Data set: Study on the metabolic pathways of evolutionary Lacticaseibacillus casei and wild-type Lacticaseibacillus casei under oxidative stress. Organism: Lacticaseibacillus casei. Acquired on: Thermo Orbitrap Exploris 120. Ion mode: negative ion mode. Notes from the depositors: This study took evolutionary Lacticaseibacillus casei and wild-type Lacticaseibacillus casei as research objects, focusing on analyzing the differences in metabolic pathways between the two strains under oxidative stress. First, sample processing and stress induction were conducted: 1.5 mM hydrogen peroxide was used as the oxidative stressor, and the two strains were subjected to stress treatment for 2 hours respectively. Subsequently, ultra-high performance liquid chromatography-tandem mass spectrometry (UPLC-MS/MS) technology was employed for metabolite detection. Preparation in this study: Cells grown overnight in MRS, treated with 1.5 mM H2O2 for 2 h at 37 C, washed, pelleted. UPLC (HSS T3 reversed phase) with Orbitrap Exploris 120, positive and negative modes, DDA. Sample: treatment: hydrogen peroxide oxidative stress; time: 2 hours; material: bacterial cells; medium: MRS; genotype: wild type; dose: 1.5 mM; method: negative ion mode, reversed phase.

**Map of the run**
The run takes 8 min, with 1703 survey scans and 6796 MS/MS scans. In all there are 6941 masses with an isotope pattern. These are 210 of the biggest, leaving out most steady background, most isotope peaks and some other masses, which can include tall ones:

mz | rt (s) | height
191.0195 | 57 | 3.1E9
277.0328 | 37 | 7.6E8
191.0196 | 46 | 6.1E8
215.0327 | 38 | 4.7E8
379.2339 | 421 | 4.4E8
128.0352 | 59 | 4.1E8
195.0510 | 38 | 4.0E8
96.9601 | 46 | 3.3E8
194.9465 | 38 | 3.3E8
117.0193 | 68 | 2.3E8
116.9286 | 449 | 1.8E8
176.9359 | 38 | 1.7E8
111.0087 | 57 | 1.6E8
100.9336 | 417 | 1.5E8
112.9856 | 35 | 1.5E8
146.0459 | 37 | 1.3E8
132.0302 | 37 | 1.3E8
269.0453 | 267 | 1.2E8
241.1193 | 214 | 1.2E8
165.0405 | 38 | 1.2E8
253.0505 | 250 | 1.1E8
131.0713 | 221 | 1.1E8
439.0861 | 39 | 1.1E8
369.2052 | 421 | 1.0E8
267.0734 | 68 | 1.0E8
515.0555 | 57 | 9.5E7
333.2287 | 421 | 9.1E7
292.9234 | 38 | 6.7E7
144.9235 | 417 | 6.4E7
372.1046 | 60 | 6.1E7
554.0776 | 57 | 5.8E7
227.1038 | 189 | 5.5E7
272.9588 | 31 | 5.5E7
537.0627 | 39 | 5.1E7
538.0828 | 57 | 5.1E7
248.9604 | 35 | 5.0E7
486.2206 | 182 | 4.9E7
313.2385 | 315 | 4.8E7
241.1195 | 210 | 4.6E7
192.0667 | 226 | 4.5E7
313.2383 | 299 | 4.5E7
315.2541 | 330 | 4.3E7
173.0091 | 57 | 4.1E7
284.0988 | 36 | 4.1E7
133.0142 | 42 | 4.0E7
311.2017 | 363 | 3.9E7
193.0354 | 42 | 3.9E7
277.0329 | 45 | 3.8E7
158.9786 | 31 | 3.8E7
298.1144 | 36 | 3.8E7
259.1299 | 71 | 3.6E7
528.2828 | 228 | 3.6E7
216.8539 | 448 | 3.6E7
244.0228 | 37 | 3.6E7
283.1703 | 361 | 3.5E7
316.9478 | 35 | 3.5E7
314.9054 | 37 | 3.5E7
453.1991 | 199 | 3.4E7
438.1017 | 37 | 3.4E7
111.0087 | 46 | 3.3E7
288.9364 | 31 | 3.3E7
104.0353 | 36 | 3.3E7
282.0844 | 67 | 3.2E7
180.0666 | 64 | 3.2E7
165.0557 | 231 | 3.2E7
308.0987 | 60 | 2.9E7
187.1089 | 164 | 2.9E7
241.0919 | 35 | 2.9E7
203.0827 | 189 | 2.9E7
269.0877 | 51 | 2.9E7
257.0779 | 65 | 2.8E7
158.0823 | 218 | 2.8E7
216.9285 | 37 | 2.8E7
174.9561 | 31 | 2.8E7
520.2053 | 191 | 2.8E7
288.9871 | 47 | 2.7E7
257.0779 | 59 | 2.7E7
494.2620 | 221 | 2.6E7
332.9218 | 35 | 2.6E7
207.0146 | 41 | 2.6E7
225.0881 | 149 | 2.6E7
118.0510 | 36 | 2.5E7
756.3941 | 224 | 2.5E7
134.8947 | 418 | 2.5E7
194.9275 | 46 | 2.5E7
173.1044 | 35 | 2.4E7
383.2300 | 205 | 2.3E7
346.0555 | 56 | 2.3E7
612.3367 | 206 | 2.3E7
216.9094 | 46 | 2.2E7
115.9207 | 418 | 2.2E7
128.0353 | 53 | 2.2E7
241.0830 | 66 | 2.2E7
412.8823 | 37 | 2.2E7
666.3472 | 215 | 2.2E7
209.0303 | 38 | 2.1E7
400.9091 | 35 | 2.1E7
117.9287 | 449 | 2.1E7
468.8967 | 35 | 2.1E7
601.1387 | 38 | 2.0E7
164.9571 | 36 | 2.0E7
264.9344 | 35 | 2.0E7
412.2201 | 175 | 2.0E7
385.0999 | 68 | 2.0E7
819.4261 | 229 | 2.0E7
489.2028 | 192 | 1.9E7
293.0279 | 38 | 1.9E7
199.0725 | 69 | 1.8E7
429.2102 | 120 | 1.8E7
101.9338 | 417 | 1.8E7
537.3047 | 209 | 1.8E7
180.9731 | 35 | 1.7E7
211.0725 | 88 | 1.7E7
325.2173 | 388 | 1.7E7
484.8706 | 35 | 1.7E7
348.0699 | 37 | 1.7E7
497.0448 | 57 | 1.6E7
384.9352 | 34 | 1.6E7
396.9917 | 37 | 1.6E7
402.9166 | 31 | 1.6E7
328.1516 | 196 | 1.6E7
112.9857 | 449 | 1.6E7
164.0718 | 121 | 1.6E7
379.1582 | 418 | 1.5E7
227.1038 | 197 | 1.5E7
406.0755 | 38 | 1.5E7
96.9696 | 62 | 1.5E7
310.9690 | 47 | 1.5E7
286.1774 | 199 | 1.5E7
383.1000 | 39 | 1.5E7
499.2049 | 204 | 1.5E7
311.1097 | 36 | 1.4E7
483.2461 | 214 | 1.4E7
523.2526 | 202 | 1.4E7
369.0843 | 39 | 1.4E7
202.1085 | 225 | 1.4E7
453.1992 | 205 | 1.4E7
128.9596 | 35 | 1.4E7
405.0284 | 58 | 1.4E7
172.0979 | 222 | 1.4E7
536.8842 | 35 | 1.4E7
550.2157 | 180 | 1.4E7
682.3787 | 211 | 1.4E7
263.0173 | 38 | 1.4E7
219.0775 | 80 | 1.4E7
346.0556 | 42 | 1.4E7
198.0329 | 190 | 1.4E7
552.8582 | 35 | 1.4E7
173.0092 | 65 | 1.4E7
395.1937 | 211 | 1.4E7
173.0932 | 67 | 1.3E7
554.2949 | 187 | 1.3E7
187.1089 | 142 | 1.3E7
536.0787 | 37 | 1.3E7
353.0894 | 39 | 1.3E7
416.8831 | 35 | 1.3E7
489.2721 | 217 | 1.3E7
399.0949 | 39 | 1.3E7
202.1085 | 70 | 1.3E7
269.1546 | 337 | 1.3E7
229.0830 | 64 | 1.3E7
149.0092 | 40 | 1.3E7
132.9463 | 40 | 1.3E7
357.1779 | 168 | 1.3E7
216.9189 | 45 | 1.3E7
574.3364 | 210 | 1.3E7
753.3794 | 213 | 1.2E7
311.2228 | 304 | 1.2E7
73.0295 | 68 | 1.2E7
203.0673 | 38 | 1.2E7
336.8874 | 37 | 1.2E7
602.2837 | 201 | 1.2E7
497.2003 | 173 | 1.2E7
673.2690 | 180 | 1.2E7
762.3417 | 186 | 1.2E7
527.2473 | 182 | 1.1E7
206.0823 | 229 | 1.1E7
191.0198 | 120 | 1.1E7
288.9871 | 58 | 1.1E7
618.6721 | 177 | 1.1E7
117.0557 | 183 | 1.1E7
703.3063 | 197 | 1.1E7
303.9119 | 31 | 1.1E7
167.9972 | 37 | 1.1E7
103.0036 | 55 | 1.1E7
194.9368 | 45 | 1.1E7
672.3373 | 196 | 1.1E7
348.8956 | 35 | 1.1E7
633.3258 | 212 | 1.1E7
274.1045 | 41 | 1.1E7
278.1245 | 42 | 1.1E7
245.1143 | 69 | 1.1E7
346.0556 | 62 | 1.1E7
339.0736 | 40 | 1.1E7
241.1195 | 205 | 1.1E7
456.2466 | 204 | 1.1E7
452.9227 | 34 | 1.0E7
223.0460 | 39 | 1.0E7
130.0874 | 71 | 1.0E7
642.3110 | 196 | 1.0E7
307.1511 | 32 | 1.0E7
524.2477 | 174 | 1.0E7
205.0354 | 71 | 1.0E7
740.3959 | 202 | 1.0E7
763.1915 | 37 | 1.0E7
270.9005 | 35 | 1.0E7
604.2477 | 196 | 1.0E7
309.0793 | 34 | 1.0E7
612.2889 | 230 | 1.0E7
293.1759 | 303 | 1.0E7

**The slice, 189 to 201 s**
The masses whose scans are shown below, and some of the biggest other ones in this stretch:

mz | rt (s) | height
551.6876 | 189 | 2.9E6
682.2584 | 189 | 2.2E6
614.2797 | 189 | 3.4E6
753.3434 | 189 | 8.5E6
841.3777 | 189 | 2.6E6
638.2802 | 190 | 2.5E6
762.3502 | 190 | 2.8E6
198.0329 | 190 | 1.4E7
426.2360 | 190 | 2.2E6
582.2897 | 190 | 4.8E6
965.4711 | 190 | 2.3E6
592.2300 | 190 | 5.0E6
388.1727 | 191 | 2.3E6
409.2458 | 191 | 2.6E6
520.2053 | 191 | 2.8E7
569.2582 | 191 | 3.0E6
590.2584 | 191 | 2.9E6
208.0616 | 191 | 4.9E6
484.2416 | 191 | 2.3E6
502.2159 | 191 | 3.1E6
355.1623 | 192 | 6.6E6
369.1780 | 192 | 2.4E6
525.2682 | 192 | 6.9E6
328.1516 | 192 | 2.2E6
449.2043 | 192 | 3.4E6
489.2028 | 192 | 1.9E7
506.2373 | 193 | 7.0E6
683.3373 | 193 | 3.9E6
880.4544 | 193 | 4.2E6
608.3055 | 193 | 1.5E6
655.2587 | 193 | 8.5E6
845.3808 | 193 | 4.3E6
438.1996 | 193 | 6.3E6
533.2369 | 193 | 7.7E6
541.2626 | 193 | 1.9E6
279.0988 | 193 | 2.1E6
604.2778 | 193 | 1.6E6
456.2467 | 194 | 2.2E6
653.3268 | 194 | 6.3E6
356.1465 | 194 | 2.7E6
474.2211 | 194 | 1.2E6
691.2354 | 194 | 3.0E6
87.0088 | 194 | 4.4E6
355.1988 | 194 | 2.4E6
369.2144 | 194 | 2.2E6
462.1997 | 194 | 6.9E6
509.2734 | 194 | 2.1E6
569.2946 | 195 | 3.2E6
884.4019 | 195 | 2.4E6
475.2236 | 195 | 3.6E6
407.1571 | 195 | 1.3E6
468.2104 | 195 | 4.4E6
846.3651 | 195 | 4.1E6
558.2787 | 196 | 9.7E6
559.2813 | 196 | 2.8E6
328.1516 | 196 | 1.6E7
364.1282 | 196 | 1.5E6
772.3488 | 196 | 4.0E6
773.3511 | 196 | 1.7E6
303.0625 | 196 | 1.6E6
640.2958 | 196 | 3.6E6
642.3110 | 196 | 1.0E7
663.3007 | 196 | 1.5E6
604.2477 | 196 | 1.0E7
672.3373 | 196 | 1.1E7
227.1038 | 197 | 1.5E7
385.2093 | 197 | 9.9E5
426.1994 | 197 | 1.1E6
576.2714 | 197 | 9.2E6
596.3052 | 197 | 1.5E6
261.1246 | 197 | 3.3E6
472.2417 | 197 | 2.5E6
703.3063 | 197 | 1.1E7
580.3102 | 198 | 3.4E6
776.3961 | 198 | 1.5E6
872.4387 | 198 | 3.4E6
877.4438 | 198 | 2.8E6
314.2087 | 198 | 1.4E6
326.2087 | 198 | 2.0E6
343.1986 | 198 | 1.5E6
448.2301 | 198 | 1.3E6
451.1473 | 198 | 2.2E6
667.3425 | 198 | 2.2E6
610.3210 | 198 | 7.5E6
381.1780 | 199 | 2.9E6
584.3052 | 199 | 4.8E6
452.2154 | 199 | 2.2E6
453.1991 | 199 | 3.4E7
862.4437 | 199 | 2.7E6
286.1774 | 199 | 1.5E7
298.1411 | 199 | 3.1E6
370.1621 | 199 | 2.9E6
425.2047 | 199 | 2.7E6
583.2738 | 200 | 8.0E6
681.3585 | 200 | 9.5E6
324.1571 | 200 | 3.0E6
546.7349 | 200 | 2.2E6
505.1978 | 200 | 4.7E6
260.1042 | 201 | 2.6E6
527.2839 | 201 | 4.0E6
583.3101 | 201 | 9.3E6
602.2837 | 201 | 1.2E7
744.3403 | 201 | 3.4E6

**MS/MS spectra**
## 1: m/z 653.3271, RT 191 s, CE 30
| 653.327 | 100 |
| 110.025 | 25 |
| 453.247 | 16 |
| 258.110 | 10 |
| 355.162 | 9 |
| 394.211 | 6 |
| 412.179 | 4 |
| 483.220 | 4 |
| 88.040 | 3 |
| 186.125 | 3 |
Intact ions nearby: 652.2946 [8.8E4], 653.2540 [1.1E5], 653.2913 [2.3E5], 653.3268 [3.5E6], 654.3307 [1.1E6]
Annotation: Best ion formula, uncertain: C28H45N8O10-.
Peak assignments:
  88.040: C3H6NO2-
  110.025: C5H4NO2-
  186.125: C8H16N3O2-
  258.110: C10H16N3O5-
  355.162: C15H23N4O6-
  412.179: C12H26N7O9-
  483.220: C20H31N6O8-
  653.327: precursor

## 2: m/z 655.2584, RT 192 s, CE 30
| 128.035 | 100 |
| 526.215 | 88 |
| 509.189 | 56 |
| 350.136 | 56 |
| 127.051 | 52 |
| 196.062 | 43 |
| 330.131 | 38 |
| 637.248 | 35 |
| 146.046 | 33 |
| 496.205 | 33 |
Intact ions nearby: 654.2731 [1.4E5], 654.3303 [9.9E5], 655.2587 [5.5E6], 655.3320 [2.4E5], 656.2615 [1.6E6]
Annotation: Likely formula C27H40N6O13 ([M-H]-, ion C27H39N6O13-).
Ranked candidates for C27H40N6O13 [M-H]-:
  CC(C)C(NC(=O)C(CC(=O)O)NC(=O)C1CCC(=O)N1)C(=O)N1CCCC1C(=O)NC(CO)C(=O)NC(CCC(=O)O)C(=O)O (in silico) 13%
  other 87%
Peak assignments:
  127.051: C5H7N2O2-
  128.035: C5H6NO3-
  146.046: C5H8NO4-
  196.062: C9H10NO4-
  330.131: C13H20N3O7-
  350.136: C16H20N3O6-
  509.189: C22H29N4O10-
  526.215: C22H32N5O10-
  637.248: C27H37N6O12- (loss of H2O)

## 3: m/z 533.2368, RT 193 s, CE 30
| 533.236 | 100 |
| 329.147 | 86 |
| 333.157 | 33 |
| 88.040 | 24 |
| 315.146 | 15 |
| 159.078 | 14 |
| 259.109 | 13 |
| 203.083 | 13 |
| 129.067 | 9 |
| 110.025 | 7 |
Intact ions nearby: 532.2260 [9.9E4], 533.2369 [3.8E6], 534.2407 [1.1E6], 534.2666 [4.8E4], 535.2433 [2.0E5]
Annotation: Likely formula C24H34N6O8 ([M-H]-, ion C24H33N6O8-).
Ranked candidates for C24H34N6O8 [M-H]-:
  CC(NC(=O)C(C)NC(=O)CNC(=O)C1CC(O)CN1C(=O)C(Cc1ccccc1)NC(=O)CN)C(=O)O (in silico) 17%
  other 83%
Peak assignments:
  88.040: C3H6NO2-
  110.025: C5H4NO2-
  129.067: C5H9N2O2-
  159.078: C6H11N2O3-
  203.083: C11H11N2O2-
  259.109: C14H15N2O3-
  315.146: C16H19N4O3-
  329.147: C13H21N4O6-
  333.157: C16H21N4O4-
  533.236: precursor

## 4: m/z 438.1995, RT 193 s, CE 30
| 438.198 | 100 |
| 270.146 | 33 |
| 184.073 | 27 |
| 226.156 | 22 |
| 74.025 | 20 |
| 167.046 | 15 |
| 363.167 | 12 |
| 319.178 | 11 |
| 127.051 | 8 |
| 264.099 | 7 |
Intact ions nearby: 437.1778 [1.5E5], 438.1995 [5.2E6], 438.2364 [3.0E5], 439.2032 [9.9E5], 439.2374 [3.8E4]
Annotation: Likely formula C19H29N5O7 ([M-H]-, ion C19H28N5O7-).
Ranked candidates for C19H29N5O7 [M-H]-:
  CC(C)C(NC(=O)C1CCCN1C(=O)CNC(=O)C1CCC(=O)N1)C(=O)NCC(=O)O (in silico) 12%
  other 88%
Peak assignments:
  74.025: C2H4NO2-
  127.051: C5H7N2O2-
  167.046: C7H7N2O3-
  184.073: C7H10N3O3-
  226.156: C11H20N3O2-
  264.099: C12H14N3O4-
  270.146: C12H20N3O4-
  319.178: C16H23N4O3-
  363.167: C17H23N4O5- (loss of C2H5NO2)
  438.198: precursor

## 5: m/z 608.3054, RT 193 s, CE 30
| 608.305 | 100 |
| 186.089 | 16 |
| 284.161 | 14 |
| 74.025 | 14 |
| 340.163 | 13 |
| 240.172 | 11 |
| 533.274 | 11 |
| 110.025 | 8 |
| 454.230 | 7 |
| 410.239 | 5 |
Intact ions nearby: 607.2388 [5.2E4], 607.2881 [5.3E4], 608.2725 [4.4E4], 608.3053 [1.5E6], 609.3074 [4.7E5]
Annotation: Best ion formula, uncertain: C27H42N7O9-. Another ion of the same compound would help confirm this.
Peak assignments:
  74.025: C2H4NO2-
  110.025: C5H4NO2-
  186.089: C7H12N3O3-
  240.172: C12H22N3O2-
  284.161: C13H22N3O4-
  340.163: C14H22N5O5-
  410.239: C18H36NO9-
  454.230: C20H32N5O7-
  533.274: C25H37N6O7- (loss of C2H5NO2)
  608.305: precursor

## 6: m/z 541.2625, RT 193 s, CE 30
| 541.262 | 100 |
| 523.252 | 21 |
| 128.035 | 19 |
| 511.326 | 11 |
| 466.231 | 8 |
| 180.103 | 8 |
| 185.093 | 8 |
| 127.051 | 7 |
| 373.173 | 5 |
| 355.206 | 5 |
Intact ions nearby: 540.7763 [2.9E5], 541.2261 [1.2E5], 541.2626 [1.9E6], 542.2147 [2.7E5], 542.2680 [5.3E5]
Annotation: Composition C23H37N6O9-; not identified further. Class: Polypeptides.
Peak assignments:
  127.051: C5H7N2O2-
  128.035: C5H6NO3-
  180.103: C10H14NO2-
  185.093: C8H13N2O3-
  373.173: C15H25N4O7-
  466.231: C21H32N5O7- (loss of C2H5NO2)
  523.252: C23H35N6O8- (loss of H2O)
  541.262: precursor

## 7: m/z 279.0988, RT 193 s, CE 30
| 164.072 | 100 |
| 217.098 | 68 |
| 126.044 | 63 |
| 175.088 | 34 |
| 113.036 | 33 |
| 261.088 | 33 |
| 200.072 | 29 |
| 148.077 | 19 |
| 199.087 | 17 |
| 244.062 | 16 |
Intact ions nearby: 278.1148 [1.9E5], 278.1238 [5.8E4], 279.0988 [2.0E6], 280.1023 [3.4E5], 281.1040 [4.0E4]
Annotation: [M-H]-, C13H16N2O5, NC(CC(=O)O)C(=O)NC(Cc1ccccc1)C(=O)O, Asp-Phe [level 2]. (Organic acids and derivatives / Carboxylic acids and derivatives).
Peak assignments:
  113.036: C4H5N2O2-
  126.044: C5H6N2O2-•
  148.077: C9H10NO-
  164.072: C9H10NO2- (*NC(Cc1ccccc1)C(=O)O)
  175.088: C10H11N2O-
  199.087: C12H11N2O- (loss of CH4O4)
  200.072: C12H10NO2- (loss of CH5NO3)
  217.098: C12H13N2O2- (loss of CH2O3)
  244.062: C13H10NO4- (loss of H2O + NH3)
  261.088: C13H13N2O4- (loss of H2O)

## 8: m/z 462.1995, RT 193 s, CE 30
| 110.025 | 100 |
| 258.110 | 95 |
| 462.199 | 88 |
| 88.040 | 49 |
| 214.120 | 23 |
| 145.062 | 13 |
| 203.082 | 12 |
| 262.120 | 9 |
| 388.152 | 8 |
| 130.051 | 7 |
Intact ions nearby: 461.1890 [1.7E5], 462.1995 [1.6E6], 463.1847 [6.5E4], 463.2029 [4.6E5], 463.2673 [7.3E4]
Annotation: Likely formula C21H29N5O7 ([M-H]-, ion C21H28N5O7-). Class: Carboxylic acids and derivatives.
Ranked candidates for C21H29N5O7 [M-H]-:
  CC(NC(=O)CNC(=O)C1CC(O)CN1C(=O)C(Cc1ccccc1)NC(=O)CN)C(=O)O (in silico) 21%
  other 79%
Peak assignments:
  88.040: C3H6NO2-
  110.025: C5H4NO2-
  130.051: C5H8NO3-
  145.062: C5H9N2O3-
  203.082: C11H11N2O2-
  214.120: C9H16N3O3-
  258.110: C10H16N3O5-
  262.120: C13H16N3O3-
  388.152: C19H22N3O6- (loss of C2H6N2O)
  462.199: precursor

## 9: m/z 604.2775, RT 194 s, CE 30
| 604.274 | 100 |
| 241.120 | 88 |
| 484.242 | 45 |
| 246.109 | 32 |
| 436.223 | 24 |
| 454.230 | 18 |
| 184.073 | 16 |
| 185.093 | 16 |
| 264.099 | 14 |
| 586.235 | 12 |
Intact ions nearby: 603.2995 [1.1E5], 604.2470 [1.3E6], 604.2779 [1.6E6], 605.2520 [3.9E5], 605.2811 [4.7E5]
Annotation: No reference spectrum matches. Formula: undetermined.

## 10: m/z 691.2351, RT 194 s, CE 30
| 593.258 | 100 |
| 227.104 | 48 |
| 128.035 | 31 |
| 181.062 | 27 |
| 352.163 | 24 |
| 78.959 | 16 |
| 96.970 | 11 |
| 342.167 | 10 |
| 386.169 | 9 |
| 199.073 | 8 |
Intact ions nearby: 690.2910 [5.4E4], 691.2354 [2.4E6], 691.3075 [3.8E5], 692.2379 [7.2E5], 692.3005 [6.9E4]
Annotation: Appears at about the same time as scan 2, and together they fit one molecule, C27H40N6O13, as [M-H]- there and [M+Cl]- here. Without that clue: Likely formula C26H41N6O14P ([M-H]-, ion C26H40N6O14P-).
Ranked candidates for C26H41N6O14P [M-H]-:
  CC(NC(=O)C1CCC(=O)N1)C(=O)NC(COP(=O)(O)O)C(=O)N1CCCC1C(=O)NC(CCC(=O)O)C(=O)NC(C(=O)O)C(C)C (in silico) 14%
  other 86%
Peak assignments:
  78.959: O3P-
  96.970: H2O4P-
  128.035: C5H6NO3-
  181.062: C8H9N2O3-
  199.073: C8H11N2O4-
  227.104: C10H15N2O4-
  342.167: C15H24N3O6-
  352.163: C15H22N5O5-
  593.258: C26H37N6O10- (loss of H3PO4)

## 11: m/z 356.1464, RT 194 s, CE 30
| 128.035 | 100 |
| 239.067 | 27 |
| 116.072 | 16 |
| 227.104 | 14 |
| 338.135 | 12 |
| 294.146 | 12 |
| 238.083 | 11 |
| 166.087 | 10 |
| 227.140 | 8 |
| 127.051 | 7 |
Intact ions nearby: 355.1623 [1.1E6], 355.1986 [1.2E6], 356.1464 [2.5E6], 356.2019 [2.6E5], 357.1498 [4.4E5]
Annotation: Likely formula C15H23N3O7 ([M-H]-, ion C15H22N3O7-).
Ranked candidates for C15H23N3O7 [M-H]-:
  CC(C)C(NC(=O)C(CCC(=O)O)NC(=O)C1CCC(=O)N1)C(=O)O (in silico) 10%
  other 90%
Peak assignments:
  116.072: C5H10NO2-
  127.051: C5H7N2O2-
  128.035: C5H6NO3-
  166.087: C9H12NO2-
  227.104: C10H15N2O4-
  227.140: C11H19N2O3-
  238.083: C10H12N3O4-
  239.067: C10H11N2O5-
  294.146: C14H20N3O4- (loss of CH2O3)
  338.135: C15H20N3O6- (loss of H2O)

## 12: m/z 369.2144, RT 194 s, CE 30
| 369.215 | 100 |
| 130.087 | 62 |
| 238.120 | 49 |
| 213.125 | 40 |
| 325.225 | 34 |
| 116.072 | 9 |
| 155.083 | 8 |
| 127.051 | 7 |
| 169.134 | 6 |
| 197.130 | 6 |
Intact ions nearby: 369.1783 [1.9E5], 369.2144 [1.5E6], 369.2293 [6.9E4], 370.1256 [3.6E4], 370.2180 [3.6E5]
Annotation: Composition C17H29N4O5-; not identified further.
Peak assignments:
  116.072: C5H10NO2-
  127.051: C5H7N2O2-
  130.087: C6H12NO2-
  155.083: C7H11N2O2-
  169.134: C9H17N2O-
  197.130: C10H17N2O2-
  213.125: C10H17N2O3-
  238.120: C11H16N3O3-
  325.225: C16H29N4O3- (loss of CO2)
  369.215: precursor

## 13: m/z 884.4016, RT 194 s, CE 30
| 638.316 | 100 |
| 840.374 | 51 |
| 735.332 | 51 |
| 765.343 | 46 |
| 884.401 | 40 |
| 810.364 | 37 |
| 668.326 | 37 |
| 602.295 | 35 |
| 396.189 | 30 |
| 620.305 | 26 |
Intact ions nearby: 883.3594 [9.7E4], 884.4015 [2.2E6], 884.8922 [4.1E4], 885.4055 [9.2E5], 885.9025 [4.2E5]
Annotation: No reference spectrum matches. Formula: undetermined.

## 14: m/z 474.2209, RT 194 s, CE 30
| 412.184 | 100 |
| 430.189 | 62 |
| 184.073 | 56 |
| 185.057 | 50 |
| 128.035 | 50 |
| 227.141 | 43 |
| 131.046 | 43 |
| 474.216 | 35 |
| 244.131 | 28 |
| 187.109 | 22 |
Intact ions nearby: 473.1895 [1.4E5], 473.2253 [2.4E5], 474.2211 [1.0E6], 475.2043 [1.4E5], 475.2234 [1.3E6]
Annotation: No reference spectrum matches. Formula: undetermined. Fragments with one fitting formula: 128.035 C5H6NO3-.

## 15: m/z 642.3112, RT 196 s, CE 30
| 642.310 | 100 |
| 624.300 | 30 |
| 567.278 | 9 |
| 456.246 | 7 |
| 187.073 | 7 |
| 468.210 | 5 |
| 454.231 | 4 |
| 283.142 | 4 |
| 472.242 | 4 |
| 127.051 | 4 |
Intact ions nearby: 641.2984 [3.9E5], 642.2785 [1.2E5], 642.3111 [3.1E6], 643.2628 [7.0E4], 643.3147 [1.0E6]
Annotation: Likely formula C27H45N7O11 ([M-H]-, ion C27H44N7O11-). Class: Carboxylic acids and derivatives.
Peak assignments:
  127.051: C5H7N2O2-
  187.073: C7H11N2O4-
  283.142: C12H19N4O4-
  454.231: C20H32N5O7-
  468.210: C20H30N5O8-
  472.242: C20H34N5O8-
  567.278: C25H39N6O9- (loss of C2H5NO2)
  624.300: C27H42N7O10- (loss of H2O)
  642.310: precursor

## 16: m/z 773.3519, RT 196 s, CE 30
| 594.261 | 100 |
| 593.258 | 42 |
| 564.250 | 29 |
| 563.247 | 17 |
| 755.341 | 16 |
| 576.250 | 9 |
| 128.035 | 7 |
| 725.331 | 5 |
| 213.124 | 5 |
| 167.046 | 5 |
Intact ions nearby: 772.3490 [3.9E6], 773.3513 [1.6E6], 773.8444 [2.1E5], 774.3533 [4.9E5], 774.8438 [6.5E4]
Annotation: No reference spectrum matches. Formula: undetermined. Neutral losses: H2O to 755.341. Fragments with one fitting formula: 128.035 C5H6NO3-.

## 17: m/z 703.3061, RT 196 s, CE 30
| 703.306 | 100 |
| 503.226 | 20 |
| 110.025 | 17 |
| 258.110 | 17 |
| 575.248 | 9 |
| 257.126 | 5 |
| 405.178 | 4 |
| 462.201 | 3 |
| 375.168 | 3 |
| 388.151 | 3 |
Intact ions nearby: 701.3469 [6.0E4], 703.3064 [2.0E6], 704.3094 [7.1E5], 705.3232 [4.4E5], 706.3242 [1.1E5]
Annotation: Likely formula C31H44N8O11 ([M-H]-, ion C31H43N8O11-).
Peak assignments:
  110.025: C5H4NO2-
  258.110: C10H16N3O5-
  388.151: C19H22N3O6-
  575.248: C26H35N6O9-
  703.306: precursor

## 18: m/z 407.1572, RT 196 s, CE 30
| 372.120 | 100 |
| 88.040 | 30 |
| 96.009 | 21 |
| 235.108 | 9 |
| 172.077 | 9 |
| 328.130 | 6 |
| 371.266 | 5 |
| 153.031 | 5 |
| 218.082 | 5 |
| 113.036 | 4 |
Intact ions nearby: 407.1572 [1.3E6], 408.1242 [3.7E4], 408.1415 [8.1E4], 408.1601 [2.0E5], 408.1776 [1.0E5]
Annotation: Likely formula C18H24N4O7 ([M-H]-, ion C18H23N4O7-).
Ranked candidates for C18H24N4O7 [M-H]-:
  CC(NC(=O)C(Cc1ccccc1)NC(=O)CNC(=O)C(N)CC(=O)O)C(=O)O (in silico) 18%
  other 82%
Peak assignments:
  88.040: C3H6NO2-
  96.009: C4H2NO2-
  113.036: C4H5N2O2-
  153.031: C6H5N2O3-
  172.077: C11H10NO-
  218.082: C12H12NO3-
  235.108: C12H15N2O3-
  328.130: C17H18N3O4- (loss of CH5NO3)
  372.120: C18H18N3O6- (loss of H2O + NH3)

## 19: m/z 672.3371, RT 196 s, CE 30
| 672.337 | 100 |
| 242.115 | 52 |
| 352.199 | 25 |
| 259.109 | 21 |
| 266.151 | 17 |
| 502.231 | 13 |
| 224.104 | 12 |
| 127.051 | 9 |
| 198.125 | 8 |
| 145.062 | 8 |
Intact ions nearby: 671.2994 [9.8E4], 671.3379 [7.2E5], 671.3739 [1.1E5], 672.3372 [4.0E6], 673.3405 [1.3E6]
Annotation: Likely formula C32H47N7O9 ([M-H]-, ion C32H46N7O9-).
Ranked candidates for C32H47N7O9 [M-H]-:
  CC(N)C(=O)NC(C(=O)N1CCCC1C(=O)NC(Cc1ccc(O)cc1)C(=O)N1CCCC1C(=O)NC(CCC(N)=O)C(=O)O)C(C)C 16%
  CC(=O)NC(CCCCN)C(=O)N1CCCC1C(=O)NC(Cc1ccc(O)cc1)C(=O)N1CCCC1C(=O)NC(CCC(N)=O)C(=O)O (in silico) 5%
  other 79%
Peak assignments:
  127.051: C5H7N2O2-
  145.062: C5H9N2O3-
  198.125: C9H16N3O2-
  224.104: C10H14N3O3-
  242.115: C10H16N3O4-
  259.109: C14H15N2O3-
  266.151: C13H20N3O3-
  352.199: C16H26N5O4-
  502.231: C24H32N5O7-
  672.337: precursor

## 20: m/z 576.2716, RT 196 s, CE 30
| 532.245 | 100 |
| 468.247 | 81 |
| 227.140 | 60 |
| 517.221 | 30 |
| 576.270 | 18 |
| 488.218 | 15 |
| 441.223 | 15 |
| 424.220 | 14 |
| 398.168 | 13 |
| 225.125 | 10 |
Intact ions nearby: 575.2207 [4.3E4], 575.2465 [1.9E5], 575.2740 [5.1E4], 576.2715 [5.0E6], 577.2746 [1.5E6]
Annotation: Likely formula C24H43N5O9S ([M-H]-, ion C24H42N5O9S-).
Peak assignments:
  225.125: C11H17N2O3-
  227.140: C11H19N2O3-
  398.168: C16H24N5O7-
  424.220: C19H30N5O6-
  441.223: C19H31N5O7-•
  468.247: C21H34N5O7-
  488.218: C20H34N5O7S- (loss of C4H8O2)
  517.221: C23H37N2O9S- (loss of CH5N3)
  532.245: C22H38N5O8S- (loss of C2H4O)
  576.270: precursor

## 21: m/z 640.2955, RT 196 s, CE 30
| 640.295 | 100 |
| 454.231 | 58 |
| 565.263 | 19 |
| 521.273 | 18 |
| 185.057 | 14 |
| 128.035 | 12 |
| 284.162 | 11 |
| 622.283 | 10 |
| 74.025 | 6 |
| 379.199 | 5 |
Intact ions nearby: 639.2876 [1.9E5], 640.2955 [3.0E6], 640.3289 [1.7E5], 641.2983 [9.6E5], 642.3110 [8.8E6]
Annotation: Best ion formula, uncertain: C27H42N7O11-.
Peak assignments:
  74.025: C2H4NO2-
  128.035: C5H6NO3-
  185.057: C7H9N2O4-
  284.162: C13H22N3O4-
  379.199: C18H27N4O5-
  454.231: C20H32N5O7-
  521.273: C24H37N6O7-
  565.263: C25H37N6O9- (loss of C2H5NO2)
  622.283: C27H40N7O10- (loss of H2O)
  640.295: precursor

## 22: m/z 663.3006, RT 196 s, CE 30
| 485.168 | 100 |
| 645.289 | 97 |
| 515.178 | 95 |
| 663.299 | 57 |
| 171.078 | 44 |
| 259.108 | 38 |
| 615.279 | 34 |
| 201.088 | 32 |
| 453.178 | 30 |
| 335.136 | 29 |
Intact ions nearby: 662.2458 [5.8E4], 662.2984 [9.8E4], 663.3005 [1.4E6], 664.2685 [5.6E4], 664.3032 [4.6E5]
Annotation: Likely formula C30H44N6O11 ([M-H]-, ion C30H43N6O11-). Class: Polypeptides.
Peak assignments:
  171.078: C7H11N2O3-
  201.088: C8H13N2O4-
  259.108: C14H15N2O3-
  485.168: C23H25N4O8-
  515.178: C24H27N4O9-
  615.279: C29H39N6O9- (loss of CH4O2)
  645.289: C30H41N6O10- (loss of H2O)
  663.299: precursor

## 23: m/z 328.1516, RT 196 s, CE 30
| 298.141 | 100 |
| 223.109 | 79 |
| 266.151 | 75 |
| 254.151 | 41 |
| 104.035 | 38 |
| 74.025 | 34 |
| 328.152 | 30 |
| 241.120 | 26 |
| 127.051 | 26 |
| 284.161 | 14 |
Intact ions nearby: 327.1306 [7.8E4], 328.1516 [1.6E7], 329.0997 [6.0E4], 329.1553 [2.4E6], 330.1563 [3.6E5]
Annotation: Composition C14H22N3O6-; not identified further.
Peak assignments:
  74.025: C2H4NO2-
  104.035: C3H6NO3-
  127.051: C5H7N2O2-
  223.109: C11H15N2O3-
  241.120: C11H17N2O4- (loss of C3H5NO2)
  254.151: C12H20N3O3- (loss of C2H2O3)
  266.151: C13H20N3O3- (loss of CH2O3)
  284.161: C13H22N3O4- (loss of CO2)
  298.141: C13H20N3O5- (loss of CH2O)
  328.152: precursor

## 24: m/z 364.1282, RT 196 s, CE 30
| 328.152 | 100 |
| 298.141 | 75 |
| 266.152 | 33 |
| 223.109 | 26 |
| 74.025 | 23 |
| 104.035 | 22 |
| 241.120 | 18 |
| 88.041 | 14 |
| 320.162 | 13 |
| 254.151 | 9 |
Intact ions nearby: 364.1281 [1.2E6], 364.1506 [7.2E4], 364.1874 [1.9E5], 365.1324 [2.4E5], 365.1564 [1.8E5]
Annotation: Likely formula C14H23N3O6 ([M+Cl]-, ion C14H23ClN3O6-).
Ranked candidates for C14H23N3O6 [M+Cl]-:
  CCC(C)C(NC(=O)C1CCC(=O)N1)C(=O)NC(CO)C(=O)O (in silico) 9%
  CC(C)CC(NC(=O)C1CCC(=O)N1)C(=O)NC(CO)C(=O)O (in silico) 6%
  other 85%
Peak assignments:
  74.025: C2H4NO2-
  88.041: C3H6NO2-
  104.035: C3H6NO3-
  223.109: C11H15N2O3-
  241.120: C11H17N2O4-
  254.151: C12H20N3O3-
  298.141: C13H20N3O5- (loss of CH3ClO)
  328.152: C14H22N3O6- (loss of HCl)

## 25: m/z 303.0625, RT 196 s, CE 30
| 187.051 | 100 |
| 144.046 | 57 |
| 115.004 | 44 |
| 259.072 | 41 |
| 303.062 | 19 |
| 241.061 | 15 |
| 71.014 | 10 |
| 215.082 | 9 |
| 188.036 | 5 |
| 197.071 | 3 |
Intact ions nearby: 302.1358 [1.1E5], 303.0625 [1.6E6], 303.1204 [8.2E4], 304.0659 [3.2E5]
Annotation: Composition C14H11N2O6-; not identified further. Class: Carboxylic acids and derivatives.
Peak assignments:
  71.014: C3H3O2-
  115.004: C4H3O4-
  144.046: C9H6NO-
  187.051: C10H7N2O2-
  188.036: C10H6NO3-
  215.082: C12H11N2O2- (loss of C2O4)
  241.061: C13H9N2O3- (loss of CH2O3)
  259.072: C13H11N2O4- (loss of CO2)
  303.062: precursor

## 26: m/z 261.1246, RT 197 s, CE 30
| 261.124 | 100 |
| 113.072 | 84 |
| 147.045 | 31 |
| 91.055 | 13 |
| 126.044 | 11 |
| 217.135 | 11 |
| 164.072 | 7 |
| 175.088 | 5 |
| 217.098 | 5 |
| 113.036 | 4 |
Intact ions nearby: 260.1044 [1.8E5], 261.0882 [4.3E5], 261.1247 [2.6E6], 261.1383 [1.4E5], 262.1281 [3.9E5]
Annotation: Composition C14H17N2O3-; not identified further. Class: Carboxylic acids and derivatives. Possibly formed in the source.
Peak assignments:
  91.055: C7H7-
  113.036: C4H5N2O2-
  113.072: C5H9N2O-
  126.044: C5H6N2O2-•
  147.045: C9H7O2-
  164.072: C9H10NO2- (loss of C5H7NO)
  175.088: C10H11N2O- (loss of C4H6O2)
  217.098: C12H13N2O2- (loss of C2H4O)
  217.135: C13H17N2O- (loss of CO2)
  261.124: precursor

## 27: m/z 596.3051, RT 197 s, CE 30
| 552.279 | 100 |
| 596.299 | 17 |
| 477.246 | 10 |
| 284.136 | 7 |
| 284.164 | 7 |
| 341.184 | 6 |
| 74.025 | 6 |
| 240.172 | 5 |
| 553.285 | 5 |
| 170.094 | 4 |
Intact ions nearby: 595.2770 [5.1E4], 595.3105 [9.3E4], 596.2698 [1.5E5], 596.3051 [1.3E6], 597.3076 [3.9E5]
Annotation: Likely formula C26H43N7O9 ([M-H]-, ion C26H42N7O9-). Class: Polypeptides.
Peak assignments:
  74.025: C2H4NO2-
  240.172: C12H22N3O2-
  284.164: C14H18N7-
  477.246: C22H33N6O6-
  552.279: C24H38N7O8- (loss of C2H4O)
  596.299: precursor

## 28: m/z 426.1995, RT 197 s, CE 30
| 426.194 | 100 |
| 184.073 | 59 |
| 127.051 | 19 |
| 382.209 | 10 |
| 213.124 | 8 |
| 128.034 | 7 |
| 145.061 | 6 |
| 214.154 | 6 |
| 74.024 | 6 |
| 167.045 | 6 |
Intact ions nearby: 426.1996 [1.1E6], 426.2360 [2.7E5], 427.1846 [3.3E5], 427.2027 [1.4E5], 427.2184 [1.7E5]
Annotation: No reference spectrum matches. Formula: undetermined. Neutral losses: CO2 to 382.209. Fragments with one fitting formula: 127.051 C5H7N2O2-, 74.024 C2H4NO2-.

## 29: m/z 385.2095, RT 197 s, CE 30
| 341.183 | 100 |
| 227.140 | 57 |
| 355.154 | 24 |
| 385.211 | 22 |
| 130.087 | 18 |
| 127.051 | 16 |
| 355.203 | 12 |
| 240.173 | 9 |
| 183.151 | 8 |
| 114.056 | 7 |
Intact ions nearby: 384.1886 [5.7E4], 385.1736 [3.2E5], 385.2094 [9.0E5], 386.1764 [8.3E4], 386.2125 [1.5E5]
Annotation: Likely formula C17H30N4O6 ([M-H]-, ion C17H29N4O6-).
Peak assignments:
  114.056: C5H8NO2-
  127.051: C5H7N2O2-
  130.087: C6H12NO2-
  183.151: C10H19N2O-
  227.140: C11H19N2O3-
  341.183: C15H25N4O5- (loss of C2H4O)
  385.211: precursor

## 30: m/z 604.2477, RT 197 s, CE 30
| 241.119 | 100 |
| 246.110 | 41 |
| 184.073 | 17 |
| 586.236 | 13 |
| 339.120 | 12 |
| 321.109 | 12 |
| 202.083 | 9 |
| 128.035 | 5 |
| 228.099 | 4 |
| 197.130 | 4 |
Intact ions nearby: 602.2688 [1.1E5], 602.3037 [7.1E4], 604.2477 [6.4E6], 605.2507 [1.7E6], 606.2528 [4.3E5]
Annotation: Likely formula C24H39N5O13 ([M-H]-, ion C24H38N5O13-). Class: Carboxylic acids and derivatives.
Peak assignments:
  128.035: C5H6NO3-
  184.073: C7H10N3O3-
  202.083: C7H12N3O4-
  228.099: C9H14N3O4-
  241.119: C11H17N2O4-
  246.110: C9H16N3O5-
  321.109: C15H17N2O6-
  339.120: C15H19N2O7-
  586.236: C24H36N5O12- (loss of H2O)

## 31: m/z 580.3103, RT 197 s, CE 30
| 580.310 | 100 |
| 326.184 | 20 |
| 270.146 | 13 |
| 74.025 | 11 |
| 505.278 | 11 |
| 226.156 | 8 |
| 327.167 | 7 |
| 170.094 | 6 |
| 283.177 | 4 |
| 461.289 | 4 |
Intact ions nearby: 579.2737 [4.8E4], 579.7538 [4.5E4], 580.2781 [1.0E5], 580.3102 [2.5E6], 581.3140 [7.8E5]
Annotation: Likely formula C26H43N7O8 ([M-H]-, ion C26H42N7O8-). Class: Polypeptides.
Peak assignments:
  74.025: C2H4NO2-
  170.094: C7H12N3O2-
  226.156: C11H20N3O2-
  270.146: C12H20N3O4-
  326.184: C14H24N5O4-
  327.167: C14H23N4O5-
  461.289: C23H37N6O4-
  505.278: C24H37N6O6- (loss of C2H5NO2)
  580.310: precursor

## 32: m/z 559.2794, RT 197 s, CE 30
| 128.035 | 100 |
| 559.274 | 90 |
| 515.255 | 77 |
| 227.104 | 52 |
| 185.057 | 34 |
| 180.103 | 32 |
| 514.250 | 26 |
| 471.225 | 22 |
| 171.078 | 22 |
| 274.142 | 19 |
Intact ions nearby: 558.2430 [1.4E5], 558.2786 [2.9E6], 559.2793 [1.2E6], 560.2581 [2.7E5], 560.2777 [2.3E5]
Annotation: Likely formula C24H41N5O10 ([M-H]-, ion C24H40N5O10-). The selected precursor is its M+1 isotope peak.

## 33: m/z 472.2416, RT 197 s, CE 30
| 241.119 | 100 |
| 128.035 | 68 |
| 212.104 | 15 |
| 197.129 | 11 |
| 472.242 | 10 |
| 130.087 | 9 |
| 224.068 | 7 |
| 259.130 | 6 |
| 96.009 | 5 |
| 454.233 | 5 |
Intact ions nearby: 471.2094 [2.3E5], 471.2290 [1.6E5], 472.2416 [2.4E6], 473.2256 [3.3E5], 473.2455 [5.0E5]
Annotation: Appears at about the same time as scan 15, whose fragments include this mass, so it may be a piece formed before the scan. Going by this scan only: Composition C20H34N5O8-; not identified further.
Peak assignments:
  96.009: C4H2NO2-
  128.035: C5H6NO3-
  130.087: C6H12NO2-
  197.129: C10H17N2O2-
  212.104: C9H14N3O3-
  224.068: C9H10N3O4-
  241.119: C11H17N2O4-
  259.130: C11H19N2O5-
  472.242: precursor

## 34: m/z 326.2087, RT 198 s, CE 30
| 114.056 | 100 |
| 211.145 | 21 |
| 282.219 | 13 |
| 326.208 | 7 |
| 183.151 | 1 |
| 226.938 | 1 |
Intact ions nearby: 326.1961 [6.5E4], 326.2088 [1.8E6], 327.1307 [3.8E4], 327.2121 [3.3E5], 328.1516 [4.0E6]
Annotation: Composition C16H28N3O4-; not identified further. Class: Carboxylic acids and derivatives.
Peak assignments:
  114.056: C5H8NO2-
  211.145: C11H19N2O2-
  282.219: C15H28N3O2- (loss of CO2)
  326.208: precursor

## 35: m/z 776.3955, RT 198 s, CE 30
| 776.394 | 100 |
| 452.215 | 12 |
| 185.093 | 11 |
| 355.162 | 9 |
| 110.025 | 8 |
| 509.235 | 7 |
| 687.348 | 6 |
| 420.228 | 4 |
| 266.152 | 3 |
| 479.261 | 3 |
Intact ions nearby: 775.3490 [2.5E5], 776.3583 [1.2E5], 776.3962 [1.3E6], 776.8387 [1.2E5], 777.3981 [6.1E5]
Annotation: Best ion formula, uncertain: C35H54N9O11-.
Peak assignments:
  110.025: C5H4NO2-
  185.093: C8H13N2O3-
  355.162: C15H23N4O6-
  420.228: C23H28N6O2-•
  687.348: C32H47N8O9- (loss of C3H7NO2)
  776.394: precursor

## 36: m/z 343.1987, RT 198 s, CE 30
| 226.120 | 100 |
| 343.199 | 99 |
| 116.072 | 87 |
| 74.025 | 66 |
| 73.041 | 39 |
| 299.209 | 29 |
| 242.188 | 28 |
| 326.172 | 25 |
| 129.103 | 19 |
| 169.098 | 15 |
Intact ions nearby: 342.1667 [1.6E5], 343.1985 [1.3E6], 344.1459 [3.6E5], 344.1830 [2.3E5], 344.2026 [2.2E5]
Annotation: Likely formula C15H28N4O5 ([M-H]-, ion C15H27N4O5-).
Peak assignments:
  73.041: C2H5N2O-
  74.025: C2H4NO2-
  116.072: C5H10NO2-
  129.103: C6H13N2O-
  169.098: C8H13N2O2-
  226.120: C10H16N3O3-
  242.188: C12H24N3O2-
  299.209: C14H27N4O3- (loss of CO2)
  326.172: C15H24N3O5- (loss of NH3)
  343.199: precursor

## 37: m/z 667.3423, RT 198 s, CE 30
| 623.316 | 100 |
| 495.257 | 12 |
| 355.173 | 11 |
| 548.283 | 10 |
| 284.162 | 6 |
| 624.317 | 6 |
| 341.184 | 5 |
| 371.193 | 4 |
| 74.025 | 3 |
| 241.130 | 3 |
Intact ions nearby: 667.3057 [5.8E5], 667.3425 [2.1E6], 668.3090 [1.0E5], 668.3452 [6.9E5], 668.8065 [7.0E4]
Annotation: Likely formula C29H48N8O10 ([M-H]-, ion C29H47N8O10-).
Peak assignments:
  284.162: C13H22N3O4-
  341.184: C16H21N8O-
  371.193: C16H27N4O6-
  495.257: C22H35N6O7-
  548.283: C25H38N7O7-
  623.316: C27H43N8O9- (loss of C2H4O)

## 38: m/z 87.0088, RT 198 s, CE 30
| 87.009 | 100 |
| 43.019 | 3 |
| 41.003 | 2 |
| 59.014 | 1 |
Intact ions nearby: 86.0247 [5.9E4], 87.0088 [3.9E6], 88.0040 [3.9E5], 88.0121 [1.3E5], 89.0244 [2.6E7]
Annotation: Composition C3H3O3-; not identified further.
Peak assignments:
  41.003: C2HO- (loss of CH2O2)
  43.019: C2H3O- (loss of CO2)
  59.014: C2H3O2- (loss of CO)
  87.009: precursor

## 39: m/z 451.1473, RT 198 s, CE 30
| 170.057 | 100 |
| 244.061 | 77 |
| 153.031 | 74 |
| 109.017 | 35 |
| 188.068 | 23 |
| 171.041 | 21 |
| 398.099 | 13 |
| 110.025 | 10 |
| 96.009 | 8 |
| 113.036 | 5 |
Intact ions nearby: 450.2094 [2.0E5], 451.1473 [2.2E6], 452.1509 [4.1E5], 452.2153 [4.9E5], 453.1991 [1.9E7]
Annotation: Likely formula C19H24N4O9 ([M-H]-, ion C19H23N4O9-). Class: Polypeptides.
Ranked candidates for C19H24N4O9 [M-H]-:
  NC(CC(=O)O)C(=O)NCC(=O)NC(CC(=O)O)C(=O)NC(Cc1ccccc1)C(=O)O (in silico) 21%
  other 79%
Peak assignments:
  96.009: C4H2NO2-
  109.017: C5H3NO2-•
  110.025: C5H4NO2-
  113.036: C4H5N2O2-
  153.031: C6H5N2O3-
  170.057: C6H8N3O3-
  171.041: C6H7N2O4-
  188.068: C6H10N3O4-
  244.061: C13H10NO4-
  398.099: C19H16N3O7- (loss of 2 H2O + NH3)

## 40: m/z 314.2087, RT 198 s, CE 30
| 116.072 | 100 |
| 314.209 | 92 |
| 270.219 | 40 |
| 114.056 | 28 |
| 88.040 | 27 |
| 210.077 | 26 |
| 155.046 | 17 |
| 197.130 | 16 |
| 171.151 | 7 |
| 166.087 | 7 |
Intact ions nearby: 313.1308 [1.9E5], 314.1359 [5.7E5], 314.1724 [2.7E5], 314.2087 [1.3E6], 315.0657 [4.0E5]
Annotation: Likely formula C15H29N3O4 ([M-H]-, ion C15H28N3O4-).
Ranked candidates for C15H29N3O4 [M-H]-:
  CC(C)C(N)C(=O)NC(C(=O)NC(C(=O)O)C(C)C)C(C)C 15%
  other 85%
Peak assignments:
  88.040: C3H6NO2-
  114.056: C5H8NO2-
  116.072: C5H10NO2-
  155.046: C6H7N2O3-
  166.087: C9H12NO2-
  171.151: C9H19N2O-
  197.130: C10H17N2O2-
  270.219: C14H28N3O2- (loss of CO2)
  314.209: precursor

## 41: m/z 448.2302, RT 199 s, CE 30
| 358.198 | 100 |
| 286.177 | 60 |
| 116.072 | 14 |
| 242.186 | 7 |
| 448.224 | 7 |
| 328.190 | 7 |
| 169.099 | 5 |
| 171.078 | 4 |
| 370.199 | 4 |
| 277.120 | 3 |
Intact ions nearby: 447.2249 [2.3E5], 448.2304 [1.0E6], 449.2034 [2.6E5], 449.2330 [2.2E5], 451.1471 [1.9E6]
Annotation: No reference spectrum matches. Formula: undetermined. Neutral losses: C6H10O5 to 286.177. Fragments with one fitting formula: 116.072 C5H10NO2-.

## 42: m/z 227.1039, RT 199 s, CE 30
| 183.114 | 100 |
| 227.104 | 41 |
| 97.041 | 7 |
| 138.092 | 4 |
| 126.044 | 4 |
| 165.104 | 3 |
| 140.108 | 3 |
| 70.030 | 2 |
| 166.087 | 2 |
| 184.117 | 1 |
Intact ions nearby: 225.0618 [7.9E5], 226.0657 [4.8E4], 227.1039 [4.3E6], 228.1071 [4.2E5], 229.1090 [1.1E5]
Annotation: Composition C10H15N2O4-; not identified further. Class: Carboxylic acids and derivatives.
Peak assignments:
  97.041: C4H5N2O-
  183.114: C9H15N2O2- (loss of CO2)
  227.104: precursor

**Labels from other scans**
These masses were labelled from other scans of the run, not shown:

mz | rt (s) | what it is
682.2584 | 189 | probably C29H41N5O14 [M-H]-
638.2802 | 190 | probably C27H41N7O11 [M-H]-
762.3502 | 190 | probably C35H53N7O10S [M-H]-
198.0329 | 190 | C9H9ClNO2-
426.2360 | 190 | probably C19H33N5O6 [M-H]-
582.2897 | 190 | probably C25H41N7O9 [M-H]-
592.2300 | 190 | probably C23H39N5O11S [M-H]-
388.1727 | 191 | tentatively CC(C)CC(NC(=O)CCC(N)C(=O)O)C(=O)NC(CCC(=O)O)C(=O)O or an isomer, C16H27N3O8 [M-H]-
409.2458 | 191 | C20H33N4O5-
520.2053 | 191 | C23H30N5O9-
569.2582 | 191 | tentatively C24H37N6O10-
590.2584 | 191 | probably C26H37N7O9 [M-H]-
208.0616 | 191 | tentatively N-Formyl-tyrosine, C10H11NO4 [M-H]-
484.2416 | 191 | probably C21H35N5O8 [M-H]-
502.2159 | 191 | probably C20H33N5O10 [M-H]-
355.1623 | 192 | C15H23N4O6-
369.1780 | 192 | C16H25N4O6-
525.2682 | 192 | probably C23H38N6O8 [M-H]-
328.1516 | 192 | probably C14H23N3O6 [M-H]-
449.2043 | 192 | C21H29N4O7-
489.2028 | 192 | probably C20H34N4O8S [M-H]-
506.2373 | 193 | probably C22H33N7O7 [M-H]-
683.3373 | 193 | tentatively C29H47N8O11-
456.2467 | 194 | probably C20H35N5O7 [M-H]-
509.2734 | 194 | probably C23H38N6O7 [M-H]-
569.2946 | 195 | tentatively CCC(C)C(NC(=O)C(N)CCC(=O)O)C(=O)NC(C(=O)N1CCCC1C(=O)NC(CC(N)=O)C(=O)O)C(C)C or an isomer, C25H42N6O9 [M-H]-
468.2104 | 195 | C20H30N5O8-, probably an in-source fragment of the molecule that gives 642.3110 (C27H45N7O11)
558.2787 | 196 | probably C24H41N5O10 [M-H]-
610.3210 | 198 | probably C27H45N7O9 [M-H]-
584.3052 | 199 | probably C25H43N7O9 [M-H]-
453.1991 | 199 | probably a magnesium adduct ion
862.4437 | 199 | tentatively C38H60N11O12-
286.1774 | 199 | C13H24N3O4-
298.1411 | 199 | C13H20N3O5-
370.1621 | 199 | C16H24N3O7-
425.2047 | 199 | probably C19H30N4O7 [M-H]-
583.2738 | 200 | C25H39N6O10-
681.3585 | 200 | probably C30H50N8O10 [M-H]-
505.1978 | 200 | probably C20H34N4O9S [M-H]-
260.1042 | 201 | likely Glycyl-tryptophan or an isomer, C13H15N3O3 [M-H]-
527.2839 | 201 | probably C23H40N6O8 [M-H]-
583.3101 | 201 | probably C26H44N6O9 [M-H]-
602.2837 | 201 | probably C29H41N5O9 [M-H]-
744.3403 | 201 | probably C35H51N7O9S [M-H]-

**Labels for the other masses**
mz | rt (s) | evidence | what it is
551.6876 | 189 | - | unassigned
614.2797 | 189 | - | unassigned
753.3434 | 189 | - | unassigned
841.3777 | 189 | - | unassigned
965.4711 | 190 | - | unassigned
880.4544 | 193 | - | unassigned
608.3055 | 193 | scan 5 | tentatively C27H42N7O9-
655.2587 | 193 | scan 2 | probably C27H40N6O13 [M-H]-
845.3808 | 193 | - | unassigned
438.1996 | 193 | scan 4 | probably C19H29N5O7 [M-H]-
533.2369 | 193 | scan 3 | probably C24H34N6O8 [M-H]-
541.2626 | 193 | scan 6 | C23H37N6O9-
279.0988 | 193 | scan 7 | putatively Asp-Phe, C13H16N2O5 [M-H]-
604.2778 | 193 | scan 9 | unassigned
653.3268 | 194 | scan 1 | tentatively C28H45N8O10-
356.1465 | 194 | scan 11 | probably C15H23N3O7 [M-H]-
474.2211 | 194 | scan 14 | unassigned
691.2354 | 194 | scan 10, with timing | probably C26H41N6O14P [M-H]-, though it may just be [M+Cl]- of the molecule that gives 655.2587 (C27H40N6O13)
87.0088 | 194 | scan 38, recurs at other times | C3H3O3- (perhaps background, or a peak's tail)
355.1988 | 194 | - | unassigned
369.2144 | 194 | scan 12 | C17H29N4O5-
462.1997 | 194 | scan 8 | probably C21H29N5O7 [M-H]-
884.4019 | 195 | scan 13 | unassigned
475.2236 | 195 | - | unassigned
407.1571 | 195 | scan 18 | probably C18H24N4O7 [M-H]-
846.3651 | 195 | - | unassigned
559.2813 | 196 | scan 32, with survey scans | probably an isotope peak of 558.2787
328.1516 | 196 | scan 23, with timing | probably [M-H]- of the molecule that gives 364.1282 (C14H23N3O6)
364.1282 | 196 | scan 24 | probably C14H23N3O6 [M+Cl]-
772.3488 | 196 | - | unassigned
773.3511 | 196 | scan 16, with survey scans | probably an isotope peak of 772.3488
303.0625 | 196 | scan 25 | C14H11N2O6-
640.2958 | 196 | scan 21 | tentatively C27H42N7O11-
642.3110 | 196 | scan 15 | probably C27H45N7O11 [M-H]-
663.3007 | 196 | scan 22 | probably C30H44N6O11 [M-H]-
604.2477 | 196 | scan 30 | probably C24H39N5O13 [M-H]-
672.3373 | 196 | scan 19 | probably C32H47N7O9 [M-H]-
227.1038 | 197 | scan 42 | C10H15N2O4-
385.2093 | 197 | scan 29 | probably C17H30N4O6 [M-H]-
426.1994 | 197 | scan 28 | unassigned
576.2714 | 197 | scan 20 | probably C24H43N5O9S [M-H]-
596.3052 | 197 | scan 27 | probably C26H43N7O9 [M-H]-
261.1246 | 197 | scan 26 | C14H17N2O3-
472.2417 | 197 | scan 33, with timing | C20H34N5O8-, probably an in-source fragment of the molecule that gives 642.3110 (C27H45N7O11)
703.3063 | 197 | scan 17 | probably C31H44N8O11 [M-H]-
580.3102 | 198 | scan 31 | probably C26H43N7O8 [M-H]-
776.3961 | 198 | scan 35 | tentatively C35H54N9O11-
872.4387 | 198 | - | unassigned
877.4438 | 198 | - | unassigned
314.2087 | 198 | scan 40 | probably C15H29N3O4 [M-H]-
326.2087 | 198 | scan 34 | C16H28N3O4-
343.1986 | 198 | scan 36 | probably C15H28N4O5 [M-H]-
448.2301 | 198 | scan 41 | unassigned
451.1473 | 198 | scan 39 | probably C19H24N4O9 [M-H]-
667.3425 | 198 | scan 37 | probably C29H48N8O10 [M-H]-
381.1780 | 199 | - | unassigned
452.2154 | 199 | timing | probably an in-source fragment of the molecule that gives 776.3961 (tentatively C35H54N9O11-)
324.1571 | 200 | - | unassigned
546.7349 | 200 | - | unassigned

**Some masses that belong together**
- At 196 s, 2 masses probably come from one molecule, C14H23N3O6: 364.1282 [M+Cl]- and 328.1516 [M-H]-.
- At 196 s, 3 masses probably come from one molecule, C27H45N7O11: 642.3110 [M-H]-, 468.2104 fragment and 472.2417 fragment.